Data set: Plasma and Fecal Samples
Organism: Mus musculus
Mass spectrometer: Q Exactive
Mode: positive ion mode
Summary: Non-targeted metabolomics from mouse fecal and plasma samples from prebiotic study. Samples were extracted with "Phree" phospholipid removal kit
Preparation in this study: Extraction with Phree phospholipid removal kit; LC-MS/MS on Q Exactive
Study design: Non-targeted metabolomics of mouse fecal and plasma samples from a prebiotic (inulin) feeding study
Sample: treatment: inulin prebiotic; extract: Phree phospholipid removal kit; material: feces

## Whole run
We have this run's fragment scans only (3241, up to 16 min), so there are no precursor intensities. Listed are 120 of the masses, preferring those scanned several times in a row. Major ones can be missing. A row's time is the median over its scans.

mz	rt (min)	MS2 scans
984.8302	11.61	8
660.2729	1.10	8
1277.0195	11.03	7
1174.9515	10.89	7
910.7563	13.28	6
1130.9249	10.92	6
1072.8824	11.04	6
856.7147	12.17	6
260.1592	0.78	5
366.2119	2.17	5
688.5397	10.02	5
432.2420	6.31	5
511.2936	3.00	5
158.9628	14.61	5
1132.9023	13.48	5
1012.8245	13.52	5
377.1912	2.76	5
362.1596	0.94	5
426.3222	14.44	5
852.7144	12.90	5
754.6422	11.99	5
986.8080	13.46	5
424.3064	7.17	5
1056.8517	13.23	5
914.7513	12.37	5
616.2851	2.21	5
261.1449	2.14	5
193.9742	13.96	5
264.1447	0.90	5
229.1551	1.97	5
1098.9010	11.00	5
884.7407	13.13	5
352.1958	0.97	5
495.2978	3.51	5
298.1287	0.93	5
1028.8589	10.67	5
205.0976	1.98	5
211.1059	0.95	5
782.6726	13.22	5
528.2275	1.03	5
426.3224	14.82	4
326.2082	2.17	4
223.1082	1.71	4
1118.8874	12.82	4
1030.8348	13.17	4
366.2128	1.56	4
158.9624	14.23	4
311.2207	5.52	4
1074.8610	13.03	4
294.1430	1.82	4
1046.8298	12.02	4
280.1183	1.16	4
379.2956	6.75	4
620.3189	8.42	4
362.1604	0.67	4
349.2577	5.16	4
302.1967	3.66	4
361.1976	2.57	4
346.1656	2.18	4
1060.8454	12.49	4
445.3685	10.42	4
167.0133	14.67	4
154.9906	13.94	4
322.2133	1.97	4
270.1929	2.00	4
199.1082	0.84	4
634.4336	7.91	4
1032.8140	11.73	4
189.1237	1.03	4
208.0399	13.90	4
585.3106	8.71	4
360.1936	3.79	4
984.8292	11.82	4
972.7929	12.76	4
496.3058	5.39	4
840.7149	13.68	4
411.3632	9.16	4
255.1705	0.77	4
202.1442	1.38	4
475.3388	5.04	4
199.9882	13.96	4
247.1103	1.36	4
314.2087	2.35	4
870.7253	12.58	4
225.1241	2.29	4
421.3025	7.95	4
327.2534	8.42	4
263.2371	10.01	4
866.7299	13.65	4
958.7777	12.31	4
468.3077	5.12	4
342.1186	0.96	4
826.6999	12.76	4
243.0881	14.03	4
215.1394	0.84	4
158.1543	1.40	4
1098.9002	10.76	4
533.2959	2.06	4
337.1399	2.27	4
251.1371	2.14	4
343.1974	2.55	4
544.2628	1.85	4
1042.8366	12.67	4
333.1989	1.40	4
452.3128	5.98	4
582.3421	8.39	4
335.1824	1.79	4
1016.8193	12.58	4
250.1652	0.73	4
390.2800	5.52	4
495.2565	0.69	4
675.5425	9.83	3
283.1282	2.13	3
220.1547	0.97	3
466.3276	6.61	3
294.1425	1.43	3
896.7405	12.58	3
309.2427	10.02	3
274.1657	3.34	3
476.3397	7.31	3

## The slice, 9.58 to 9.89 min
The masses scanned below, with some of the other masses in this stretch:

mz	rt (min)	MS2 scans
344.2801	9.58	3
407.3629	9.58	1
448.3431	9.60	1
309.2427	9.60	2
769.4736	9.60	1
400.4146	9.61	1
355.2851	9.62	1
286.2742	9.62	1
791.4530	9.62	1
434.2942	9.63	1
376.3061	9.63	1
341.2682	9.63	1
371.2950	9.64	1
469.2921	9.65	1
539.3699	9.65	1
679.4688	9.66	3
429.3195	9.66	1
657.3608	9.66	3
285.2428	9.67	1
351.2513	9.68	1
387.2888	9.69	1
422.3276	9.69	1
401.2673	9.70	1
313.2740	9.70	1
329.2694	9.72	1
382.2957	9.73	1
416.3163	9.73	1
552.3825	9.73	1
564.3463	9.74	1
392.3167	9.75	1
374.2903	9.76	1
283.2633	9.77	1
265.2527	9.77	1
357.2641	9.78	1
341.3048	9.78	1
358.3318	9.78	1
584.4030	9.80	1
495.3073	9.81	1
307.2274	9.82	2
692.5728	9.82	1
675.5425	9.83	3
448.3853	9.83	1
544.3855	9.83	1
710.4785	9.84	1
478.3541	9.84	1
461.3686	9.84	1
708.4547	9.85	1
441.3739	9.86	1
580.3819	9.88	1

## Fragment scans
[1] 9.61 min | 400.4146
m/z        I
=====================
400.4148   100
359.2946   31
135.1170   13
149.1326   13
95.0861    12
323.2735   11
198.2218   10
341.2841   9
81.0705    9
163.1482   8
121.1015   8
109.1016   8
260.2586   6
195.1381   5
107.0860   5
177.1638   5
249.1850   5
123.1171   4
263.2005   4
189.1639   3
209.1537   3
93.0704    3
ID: Small ions: 163.1482 C12H19+, 149.1326 C11H17+, 135.1170 C10H15+, 123.1171 C9H15+, 121.1015 C9H13+, 109.1016 C8H13+, 107.0860 C8H11+, 95.0861 C7H11+, 93.0704 C7H9+, 81.0705 C6H9+. No confident formula. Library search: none.

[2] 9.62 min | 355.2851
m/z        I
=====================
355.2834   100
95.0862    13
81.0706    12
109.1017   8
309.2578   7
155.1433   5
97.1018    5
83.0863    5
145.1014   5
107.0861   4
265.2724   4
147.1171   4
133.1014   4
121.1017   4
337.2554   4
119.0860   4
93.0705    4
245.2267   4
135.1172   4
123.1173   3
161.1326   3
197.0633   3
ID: A weak lead: MG 18:2, C21H38O4, [M+H]+. Estimated probability 0.56.
Assigned peaks: 81.0706: C6H9+ | 83.0863: C6H11+ | 93.0705: C7H9+ | 95.0862: C7H11+ | 97.1018: C7H13+ | 107.0861: C8H11+ | 109.1017: C8H13+ | 119.0860: C9H11+ | 121.1017: C9H13+ | 123.1173: C9H15+ | 133.1014: C10H13+ | 135.1172: C10H15+ | 145.1014: C11H13+ | 147.1171: C11H15+ | 155.1433: C10H19O+ | 161.1326: C12H17+ | 245.2267: C18H29+ | 355.2834: precursor

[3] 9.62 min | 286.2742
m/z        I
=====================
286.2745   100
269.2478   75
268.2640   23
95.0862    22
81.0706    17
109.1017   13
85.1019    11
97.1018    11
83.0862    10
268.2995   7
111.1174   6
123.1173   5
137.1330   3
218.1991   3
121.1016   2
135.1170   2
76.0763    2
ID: Likely Pentadecanoyl Ethanolamide, CCCCCCCCCCCCCCC(=O)NCCO or a close isomer (C17H35NO2, [M+H]+). Estimated probability 0.79.
Assigned peaks: 81.0706: C6H9+ | 83.0862: C6H11+ | 85.1019: C6H13+ | 95.0862: C7H11+ | 97.1018: C7H13+ loss of C10H23NO2 | 109.1017: C8H13+ | 111.1174: C8H15+ loss of C9H21NO2 | 123.1173: C9H15+ | 268.2640: C17H34NO+ loss of H2O | 269.2478: C17H33O2+ loss of NH3 | 286.2745: precursor
Structure candidates for C17H35NO2 [M+H]+, most likely first: Pentadecanoyl Ethanolamide, CCCCCCCCCCCCCCC(=O)NCCO 10% | none of these 90%

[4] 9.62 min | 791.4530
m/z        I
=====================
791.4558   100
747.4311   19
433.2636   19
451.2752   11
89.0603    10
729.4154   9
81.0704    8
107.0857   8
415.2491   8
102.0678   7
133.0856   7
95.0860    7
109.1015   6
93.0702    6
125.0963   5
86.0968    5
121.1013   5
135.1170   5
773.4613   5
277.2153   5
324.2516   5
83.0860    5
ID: Small ions: 135.1170 C10H15+, 125.0963 C8H13O+, 121.1013 C9H13+, 109.1015 C8H13+, 107.0857 C8H11+, 95.0860 C7H11+, 93.0702 C7H9+, 89.0603 C4H9O2+, 86.0968 C5H12N+, 83.0860 C6H11+, 81.0704 C6H9+. No confident formula. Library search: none.

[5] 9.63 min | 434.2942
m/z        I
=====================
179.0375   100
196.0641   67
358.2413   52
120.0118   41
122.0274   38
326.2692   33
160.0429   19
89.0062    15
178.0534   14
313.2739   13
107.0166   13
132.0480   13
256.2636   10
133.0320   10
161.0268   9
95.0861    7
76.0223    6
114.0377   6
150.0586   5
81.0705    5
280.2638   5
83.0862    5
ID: Tentatively CCCCCCCCCCCCCCCC(=O)NC(CSCC(O)CO)C(=O)O or a related isomer (C22H43NO5S, [M+H]+). Estimated probability 0.51.
Assigned peaks: 76.0223: C2H6NS+ | 81.0705: C6H9+ | 83.0862: C6H11+ | 89.0062: C3H5OS+ | 95.0861: C7H11+ | 107.0166: C3H7O2S+ | 114.0377: C5H8NS+ | 120.0118: C3H6NO2S+ | 122.0274: C3H8NO2S+ | 132.0480: C5H10NOS+ | 133.0320: C5H9O2S+ | 150.0586: C5H12NO2S+ | 160.0429: C6H10NO2S+ | 161.0268: C6H9O3S+ | 178.0534: C6H12NO3S+ | 179.0375: C6H11O4S+ | 196.0641: C6H14NO4S+ | 256.2636: C16H34NO+ loss of C6H10O4S | 280.2638: C18H34NO+ loss of C4H10O4S | 313.2739: C19H37O3+ loss of C3H7NO2S | 326.2692: C19H36NO3+ loss of C3H8O2S | 358.2413: C19H36NO3S+ loss of C3H8O2

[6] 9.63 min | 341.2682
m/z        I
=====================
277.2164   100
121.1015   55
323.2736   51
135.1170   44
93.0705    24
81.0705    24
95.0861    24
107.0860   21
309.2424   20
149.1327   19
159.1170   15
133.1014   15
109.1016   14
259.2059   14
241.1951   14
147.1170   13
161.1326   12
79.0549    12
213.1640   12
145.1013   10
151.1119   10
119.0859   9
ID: Ion C20H37O4+, likely [M+H]+ of C20H36O4; structure open. Estimated probability 0.83.
Assigned peaks: 79.0549: C6H7+ | 81.0705: C6H9+ | 93.0705: C7H9+ | 95.0861: C7H11+ | 107.0860: C8H11+ | 109.1016: C8H13+ | 119.0859: C9H11+ | 121.1015: C9H13+ | 133.1014: C10H13+ | 135.1170: C10H15+ | 145.1013: C11H13+ | 147.1170: C11H15+ | 149.1327: C11H17+ loss of C9H20O4 | 151.1119: C10H15O+ loss of C10H22O3 | 159.1170: C12H15+ | 161.1326: C12H17+ | 241.1951: C18H25+ | 259.2059: C18H27O+ | 277.2164: C18H29O2+ | 309.2424: C19H33O3+ loss of CH4O
Structure candidates for C20H36O4 [M+H]+, most likely first: dimethyl (E)-octadec-9-enedioate, COC(=O)CCCCCCCC=CCCCCCCCC(=O)OC 34% | none of these 66%

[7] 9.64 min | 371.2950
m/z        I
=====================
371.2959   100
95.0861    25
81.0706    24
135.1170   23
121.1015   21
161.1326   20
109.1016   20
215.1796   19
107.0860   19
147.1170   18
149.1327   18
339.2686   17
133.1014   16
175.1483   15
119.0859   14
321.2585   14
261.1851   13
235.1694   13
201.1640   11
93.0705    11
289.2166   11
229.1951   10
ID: The ion is C25H39O2+. Estimated probability 1.00.
Assigned peaks: 81.0706: C6H9+ | 93.0705: C7H9+ | 95.0861: C7H11+ | 107.0860: C8H11+ | 109.1016: C8H13+ | 119.0859: C9H11+ | 121.1015: C9H13+ | 133.1014: C10H13+ | 135.1170: C10H15+ | 147.1170: C11H15+ | 149.1327: C11H17+ | 161.1326: C12H17+ | 175.1483: C13H19+ loss of C12H20O2 | 201.1640: C15H21+ loss of C10H18O2 | 215.1796: C16H23+ loss of C9H16O2 | 229.1951: C17H25+ loss of C8H14O2 | 235.1694: C15H23O2+ loss of C10H16 | 261.1851: C17H25O2+ loss of C8H14 | 289.2166: C19H29O2+ loss of C6H10 | 321.2585: C24H33+ | 339.2686: C24H35O+ loss of CH4O | 371.2959: precursor

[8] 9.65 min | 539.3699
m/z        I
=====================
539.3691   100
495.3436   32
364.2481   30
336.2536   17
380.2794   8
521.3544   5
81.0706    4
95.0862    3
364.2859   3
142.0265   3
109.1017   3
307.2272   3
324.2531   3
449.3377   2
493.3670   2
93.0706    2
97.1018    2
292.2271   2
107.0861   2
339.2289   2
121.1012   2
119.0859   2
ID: Ranked ion formulas (unconfirmed): C29H51N2O7+ 0.86. If right, neutral C29H50N2O7, [M+H]+. If C29H51N2O7+: fragments: 495.3436 C27H47N2O6+, 493.3670 C28H49N2O5+, 449.3377 C26H45N2O4+, 380.2794 C22H38NO4+, 364.2859 C22H38NO3+, 364.2481 C21H34NO4+, 339.2289 C18H31N2O4+, 336.2536 C20H34NO3+, 324.2531 C19H34NO3+, 307.2272 C19H31O3+, 292.2271 C18H30NO2+, 121.1012 C9H13+, 119.0859 C9H11+, 109.1017 C8H13+, 107.0861 C8H11+, 97.1018 C7H13+, 95.0862 C7H11+, 93.0706 C7H9+, 81.0706 C6H9+. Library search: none.

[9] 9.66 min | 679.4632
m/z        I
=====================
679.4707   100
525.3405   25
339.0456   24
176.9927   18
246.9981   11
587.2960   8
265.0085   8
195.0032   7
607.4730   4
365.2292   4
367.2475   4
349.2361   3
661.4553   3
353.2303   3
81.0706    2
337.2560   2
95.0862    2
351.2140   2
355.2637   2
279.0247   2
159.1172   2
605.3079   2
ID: Precursor loses H2O to 661.4553. Small ions: 159.1172 C12H15+, 95.0862 C7H11+, 81.0706 C6H9+. No confident formula. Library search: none.

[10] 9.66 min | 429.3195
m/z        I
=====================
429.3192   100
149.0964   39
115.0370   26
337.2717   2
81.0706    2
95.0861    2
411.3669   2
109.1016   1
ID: Ion C22H46NaO6+, likely [M+Na]+ of C22H46O6; structure open. Estimated probability 0.74.
Assigned peaks: 81.0706: C6H9+ | 95.0861: C7H11+ | 115.0370: C3H8NaO3+ | 149.0964: C10H13O+ | 337.2717: C19H38NaO3+ loss of C3H8O3 | 429.3192: precursor

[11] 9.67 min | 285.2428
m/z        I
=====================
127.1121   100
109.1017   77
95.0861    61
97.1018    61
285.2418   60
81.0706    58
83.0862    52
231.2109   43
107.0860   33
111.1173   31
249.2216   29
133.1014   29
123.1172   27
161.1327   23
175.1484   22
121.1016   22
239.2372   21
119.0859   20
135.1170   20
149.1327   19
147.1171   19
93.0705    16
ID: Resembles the [M+H]+ spectrum of 16-hydroxypalmitic acid (O=C(O)CCCCCCCCCCCCCCCO, m/z 273.2424); the precursor differs by +C. That gives C17H32O3 ([M+H]+). Treat the relationship as a lead only.
Assigned peaks: 81.0706: C6H9+ | 83.0862: C6H11+ | 93.0705: C7H9+ | 95.0861: C7H11+ loss of C10H22O3 | 97.1018: C7H13+ loss of C10H20O3 | 107.0860: C8H11+ | 109.1017: C8H13+ loss of C9H20O3 | 111.1173: C8H15+ loss of C9H18O3 | 119.0859: C9H11+ | 121.1016: C9H13+ | 123.1172: C9H15+ loss of C8H18O3 | 133.1014: C10H13+ | 135.1170: C10H15+ | 147.1171: C11H15+ | 149.1327: C11H17+ | 231.2109: C17H27+ loss of 3 H2O | 249.2216: C17H29O+ loss of 2 H2O | 285.2418: precursor

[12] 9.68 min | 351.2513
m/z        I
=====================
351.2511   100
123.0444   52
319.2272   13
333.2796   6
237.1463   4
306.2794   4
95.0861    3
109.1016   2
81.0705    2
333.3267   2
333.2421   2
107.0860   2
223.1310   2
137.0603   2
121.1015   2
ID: A weak lead: FA 18:1;O2 methyl ester, C19H36O4, [M+Na]+. This ion alone may not settle the call. Estimated probability 0.61.
Assigned peaks: 81.0705: C6H9+ | 95.0861: C7H11+ | 109.1016: C8H13+ | 123.0444: C7H7O2+ | 237.1463: C12H22NaO3+ loss of C7H14O | 351.2511: precursor

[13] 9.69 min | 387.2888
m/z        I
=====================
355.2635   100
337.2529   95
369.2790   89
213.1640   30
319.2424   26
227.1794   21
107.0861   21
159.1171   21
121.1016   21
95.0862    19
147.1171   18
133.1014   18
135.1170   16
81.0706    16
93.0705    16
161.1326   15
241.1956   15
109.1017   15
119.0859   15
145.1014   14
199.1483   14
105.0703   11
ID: The ion is C25H39O3+. Estimated probability 1.00.
Assigned peaks: 81.0706: C6H9+ | 93.0705: C7H9+ | 95.0862: C7H11+ | 105.0703: C8H9+ | 107.0861: C8H11+ | 109.1017: C8H13+ | 119.0859: C9H11+ | 121.1016: C9H13+ | 133.1014: C10H13+ | 135.1170: C10H15+ | 145.1014: C11H13+ | 147.1171: C11H15+ | 159.1171: C12H15+ | 161.1326: C12H17+ | 199.1483: C15H19+ loss of C10H20O3 | 213.1640: C16H21+ loss of C9H18O3 | 227.1794: C17H23+ loss of C8H16O3 | 241.1956: C18H25+ loss of C7H14O3 | 319.2424: C24H31+ | 337.2529: C24H33O+ | 355.2635: C24H35O2+ loss of CH4O | 369.2790: C25H37O2+ loss of H2O

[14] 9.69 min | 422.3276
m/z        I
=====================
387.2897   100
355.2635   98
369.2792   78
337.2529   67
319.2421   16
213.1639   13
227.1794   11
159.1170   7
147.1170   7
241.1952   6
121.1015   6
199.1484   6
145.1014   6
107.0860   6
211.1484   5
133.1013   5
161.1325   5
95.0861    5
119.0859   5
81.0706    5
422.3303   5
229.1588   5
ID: The ion is C25H44NO4+. Estimated probability 1.00. Class: Steroids and steroid derivatives.
Assigned peaks: 81.0706: C6H9+ | 95.0861: C7H11+ | 107.0860: C8H11+ | 119.0859: C9H11+ | 121.1015: C9H13+ | 133.1013: C10H13+ | 145.1014: C11H13+ | 147.1170: C11H15+ | 159.1170: C12H15+ | 161.1325: C12H17+ | 199.1484: C15H19+ | 211.1484: C16H19+ | 213.1639: C16H21+ | 227.1794: C17H23+ | 229.1588: C16H21O+ | 319.2421: C24H31+ | 337.2529: C24H33O+ | 355.2635: C24H35O2+ | 369.2792: C25H37O2+ loss of 2 H2O + NH3 | 387.2897: C25H39O3+ loss of H2O + NH3 | 422.3303: precursor

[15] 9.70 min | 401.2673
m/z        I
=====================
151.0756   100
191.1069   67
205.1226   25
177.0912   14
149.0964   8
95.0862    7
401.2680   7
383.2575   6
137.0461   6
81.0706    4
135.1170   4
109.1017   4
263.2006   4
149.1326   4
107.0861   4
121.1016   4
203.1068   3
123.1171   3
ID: Tentatively 11'-carboxy-gamma-tocotrienol, CC(=CCCC1(C)CCc2cc(O)c(C)c(C)c2O1)CCC=C(C)CCC(=O)O (C25H36O4, [M+H]+). Estimated probability 0.58. Class: Prenol lipids.
Assigned peaks: 81.0706: C6H9+ | 95.0862: C7H11+ | 135.1170: C10H15+ | 149.0964: C10H13O+ | 151.0756: C9H11O2+ | 177.0912: C11H13O2+ | 191.1069: C12H15O2+ | 205.1226: C13H17O2+ loss of C12H20O2 | 383.2575: C25H35O3+ loss of H2O | 401.2680: precursor
Structure candidates for C25H36O4 [M+H]+, most likely first: 11'-carboxy-gamma-tocotrienol, CC(=CCCC1(C)CCc2cc(O)c(C)c(C)c2O1)CCC=C(C)CCC(=O)O 58% | none of these 42%

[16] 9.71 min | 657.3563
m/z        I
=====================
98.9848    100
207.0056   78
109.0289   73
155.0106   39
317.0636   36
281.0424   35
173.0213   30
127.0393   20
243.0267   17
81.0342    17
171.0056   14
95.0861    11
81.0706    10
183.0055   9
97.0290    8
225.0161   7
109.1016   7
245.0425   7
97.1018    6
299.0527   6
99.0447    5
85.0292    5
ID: Small ions: 127.0393 C6H7O3+, 109.1016 C8H13+, 109.0289 C6H5O2+, 97.1018 C7H13+, 97.0290 C5H5O2+, 95.0861 C7H11+, 81.0706 C6H9+, 81.0342 C5H5O+. No confident formula. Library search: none.

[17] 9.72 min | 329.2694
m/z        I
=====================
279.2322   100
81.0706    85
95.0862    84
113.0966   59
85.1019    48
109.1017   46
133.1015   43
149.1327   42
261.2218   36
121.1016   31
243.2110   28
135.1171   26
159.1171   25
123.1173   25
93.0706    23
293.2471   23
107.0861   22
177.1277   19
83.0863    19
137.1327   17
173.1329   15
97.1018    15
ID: Appears at about the same time as scan 12, and the two masses fit one molecule, C19H36O4, as [M+Na]+ there and [M+H]+ here. A weak lead: FA 18:1;O2 methyl ester, C19H36O4, [M+H]+. Estimated probability 0.69.
Assigned peaks: 81.0706: C6H9+ | 83.0863: C6H11+ | 85.1019: C6H13+ | 93.0706: C7H9+ | 95.0862: C7H11+ | 97.1018: C7H13+ | 107.0861: C8H11+ | 109.1017: C8H13+ | 113.0966: C7H13O+ | 121.1016: C9H13+ | 123.1173: C9H15+ | 133.1015: C10H13+ | 135.1171: C10H15+ | 137.1327: C10H17+ loss of C9H20O4 | 149.1327: C11H17+ | 159.1171: C12H15+ | 173.1329: C13H17+ | 177.1277: C12H17O+ | 243.2110: C18H27+ | 261.2218: C18H29O+ | 279.2322: C18H31O2+ | 293.2471: C19H33O2+ loss of 2 H2O

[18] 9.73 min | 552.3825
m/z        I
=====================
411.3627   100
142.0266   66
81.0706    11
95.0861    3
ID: Precursor loses C2H8NO4P to 411.3627. Small ions: 81.0706 C6H9+. Ranked ion formulas (unconfirmed): C31H55NO5P+ 0.21. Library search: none.

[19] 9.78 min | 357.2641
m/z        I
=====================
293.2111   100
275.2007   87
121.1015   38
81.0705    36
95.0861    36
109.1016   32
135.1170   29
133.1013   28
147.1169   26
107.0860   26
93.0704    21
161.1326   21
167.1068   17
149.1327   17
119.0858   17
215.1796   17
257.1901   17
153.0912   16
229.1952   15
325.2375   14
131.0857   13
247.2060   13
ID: Ion C20H37O5+, likely [M+H]+ of C20H36O5; structure open. Estimated probability 0.90.
Assigned peaks: 81.0705: C6H9+ | 93.0704: C7H9+ | 95.0861: C7H11+ | 107.0860: C8H11+ | 109.1016: C8H13+ | 119.0858: C9H11+ | 121.1015: C9H13+ | 131.0857: C10H11+ | 133.1013: C10H13+ | 135.1170: C10H15+ | 147.1169: C11H15+ | 149.1327: C11H17+ | 153.0912: C9H13O2+ | 161.1326: C12H17+ | 167.1068: C10H15O2+ loss of C10H22O3 | 229.1952: C17H25+ | 247.2060: C17H27O+ | 257.1901: C18H25O+ | 275.2007: C18H27O2+ | 293.2111: C18H29O3+ | 325.2375: C19H33O4+ loss of CH4O

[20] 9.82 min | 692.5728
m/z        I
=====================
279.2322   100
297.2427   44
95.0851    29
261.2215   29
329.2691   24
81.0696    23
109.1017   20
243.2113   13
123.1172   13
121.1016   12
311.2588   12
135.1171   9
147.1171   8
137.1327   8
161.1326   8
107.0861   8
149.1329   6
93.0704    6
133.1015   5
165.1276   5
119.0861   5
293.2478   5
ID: Tentative composition C38H78NO9+. Estimated probability 0.50.
Assigned peaks: 81.0696: C6H9+ | 93.0704: C7H9+ | 95.0851: C7H11+ | 107.0861: C8H11+ | 109.1017: C8H13+ | 119.0861: C9H11+ | 121.1016: C9H13+ | 123.1172: C9H15+ | 133.1015: C10H13+ | 135.1171: C10H15+ | 137.1327: C10H17+ | 147.1171: C11H15+ | 149.1329: C11H17+ | 161.1326: C12H17+ | 165.1276: C11H17O+ | 243.2113: C18H27+ | 261.2215: C18H29O+ | 279.2322: C18H31O2+ | 293.2478: C19H33O2+ | 297.2427: C18H33O3+ | 311.2588: C19H35O3+ | 329.2691: C19H37O4+

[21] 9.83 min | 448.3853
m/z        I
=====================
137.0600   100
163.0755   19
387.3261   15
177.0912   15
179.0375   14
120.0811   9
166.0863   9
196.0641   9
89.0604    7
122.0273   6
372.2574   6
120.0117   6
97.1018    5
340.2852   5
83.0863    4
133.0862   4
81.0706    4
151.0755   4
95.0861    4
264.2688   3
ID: Small ions: 120.0811 C8H10N+, 97.1018 C7H13+, 89.0604 C4H9O2+. No confident formula. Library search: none.

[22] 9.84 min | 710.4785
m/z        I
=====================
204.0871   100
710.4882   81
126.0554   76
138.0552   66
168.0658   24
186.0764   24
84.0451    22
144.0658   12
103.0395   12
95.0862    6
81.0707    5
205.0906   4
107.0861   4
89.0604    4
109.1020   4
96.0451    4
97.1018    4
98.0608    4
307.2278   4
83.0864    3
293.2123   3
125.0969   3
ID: Ranked ion formulas (unconfirmed): C39H69NO8P+ 0.62; C46H64NO5+ 0.22. If right, neutral C39H68NO8P, [M+H]+. If C39H69NO8P+: assigned product ions: 204.0871 C8H14NO5+, 186.0764 C8H12NO4+, 168.0658 C8H10NO3+, 144.0658 C6H10NO3+, 138.0552 C7H8NO2+, 126.0554 C6H8NO2+, 109.1020 C8H13+, 107.0861 C8H11+, 103.0395 C4H7O3+, 95.0862 C7H11+, 84.0451 C4H6NO+, 81.0707 C6H9+. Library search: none.

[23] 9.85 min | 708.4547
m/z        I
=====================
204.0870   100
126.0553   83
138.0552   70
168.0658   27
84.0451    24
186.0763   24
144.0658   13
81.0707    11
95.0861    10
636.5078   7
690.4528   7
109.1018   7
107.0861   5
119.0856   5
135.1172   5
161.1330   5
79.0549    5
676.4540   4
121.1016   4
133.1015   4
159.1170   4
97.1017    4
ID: Small ions: 144.0658 C6H10NO3+, 138.0552 C7H8NO2+, 126.0553 C6H8NO2+, 109.1018 C8H13+, 107.0861 C8H11+, 95.0861 C7H11+, 84.0451 C4H6NO+, 81.0707 C6H9+. No confident formula. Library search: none.

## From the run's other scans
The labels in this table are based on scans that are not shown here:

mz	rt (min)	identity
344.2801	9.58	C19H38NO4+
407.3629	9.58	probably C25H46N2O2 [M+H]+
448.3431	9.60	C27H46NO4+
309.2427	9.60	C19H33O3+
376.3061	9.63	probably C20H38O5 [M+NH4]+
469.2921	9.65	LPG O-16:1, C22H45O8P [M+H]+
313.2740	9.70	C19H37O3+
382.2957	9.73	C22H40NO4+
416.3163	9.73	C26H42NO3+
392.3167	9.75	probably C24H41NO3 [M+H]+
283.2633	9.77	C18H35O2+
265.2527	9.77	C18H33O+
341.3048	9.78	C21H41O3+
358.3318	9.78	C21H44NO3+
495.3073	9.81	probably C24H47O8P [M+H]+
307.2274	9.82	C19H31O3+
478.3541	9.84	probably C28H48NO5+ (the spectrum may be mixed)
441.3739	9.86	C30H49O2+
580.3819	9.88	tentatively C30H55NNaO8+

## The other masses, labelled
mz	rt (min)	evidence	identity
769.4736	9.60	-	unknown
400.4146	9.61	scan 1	unknown
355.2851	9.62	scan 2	tentatively MG 18:2, C21H38O4 [M+H]+
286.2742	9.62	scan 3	likely Pentadecanoyl Ethanolamide or an isomer, C17H35NO2 [M+H]+
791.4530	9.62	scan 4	unknown
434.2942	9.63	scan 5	tentatively CCCCCCCCCCCCCCCC(=O)NC(CSCC(O)CO)C(=O)O or an isomer, C22H43NO5S [M+H]+
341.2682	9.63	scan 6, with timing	probably [M+H-H2O]+ of the molecule that gives 376.3061 (C20H38O5)
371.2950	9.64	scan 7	C25H39O2+
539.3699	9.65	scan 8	unknown
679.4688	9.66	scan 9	unknown
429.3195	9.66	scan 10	probably C22H46O6 [M+Na]+
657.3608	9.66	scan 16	unknown
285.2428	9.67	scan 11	probably C17H32O3 [M+H]+
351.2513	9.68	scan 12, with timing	probably [M+Na]+ of the molecule that gives 329.2694 (tentatively FA 18:1;O2 methyl ester)
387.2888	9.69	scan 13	C25H39O3+
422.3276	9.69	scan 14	C25H44NO4+
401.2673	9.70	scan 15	tentatively 11'-carboxy-gamma-tocotrienol, C25H36O4 [M+H]+
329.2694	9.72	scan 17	tentatively FA 18:1;O2 methyl ester, C19H36O4 [M+H]+
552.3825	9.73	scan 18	unknown
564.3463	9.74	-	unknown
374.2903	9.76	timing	probably [M+NH4]+ of the molecule that gives 357.2641 (C20H36O5)
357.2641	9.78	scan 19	probably C20H36O5 [M+H]+
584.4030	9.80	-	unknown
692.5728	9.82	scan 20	tentatively C38H78NO9+
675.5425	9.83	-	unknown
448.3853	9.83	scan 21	unknown
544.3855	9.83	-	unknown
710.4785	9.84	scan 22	unknown
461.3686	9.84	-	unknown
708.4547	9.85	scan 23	unknown

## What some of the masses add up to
- At 9.63 min, 2 masses probably come from one molecule, C20H38O5: 376.3061 [M+NH4]+ and 341.2682 [M+H-H2O]+.
- At 9.72 min, 2 masses probably come from one molecule, tentatively FA 18:1;O2 methyl ester (C19H36O4): 329.2694 [M+H]+ and 351.2513 [M+Na]+.
- At 9.78 min, 2 masses probably come from one molecule, C20H36O5: 357.2641 [M+H]+ and 374.2903 [M+NH4]+.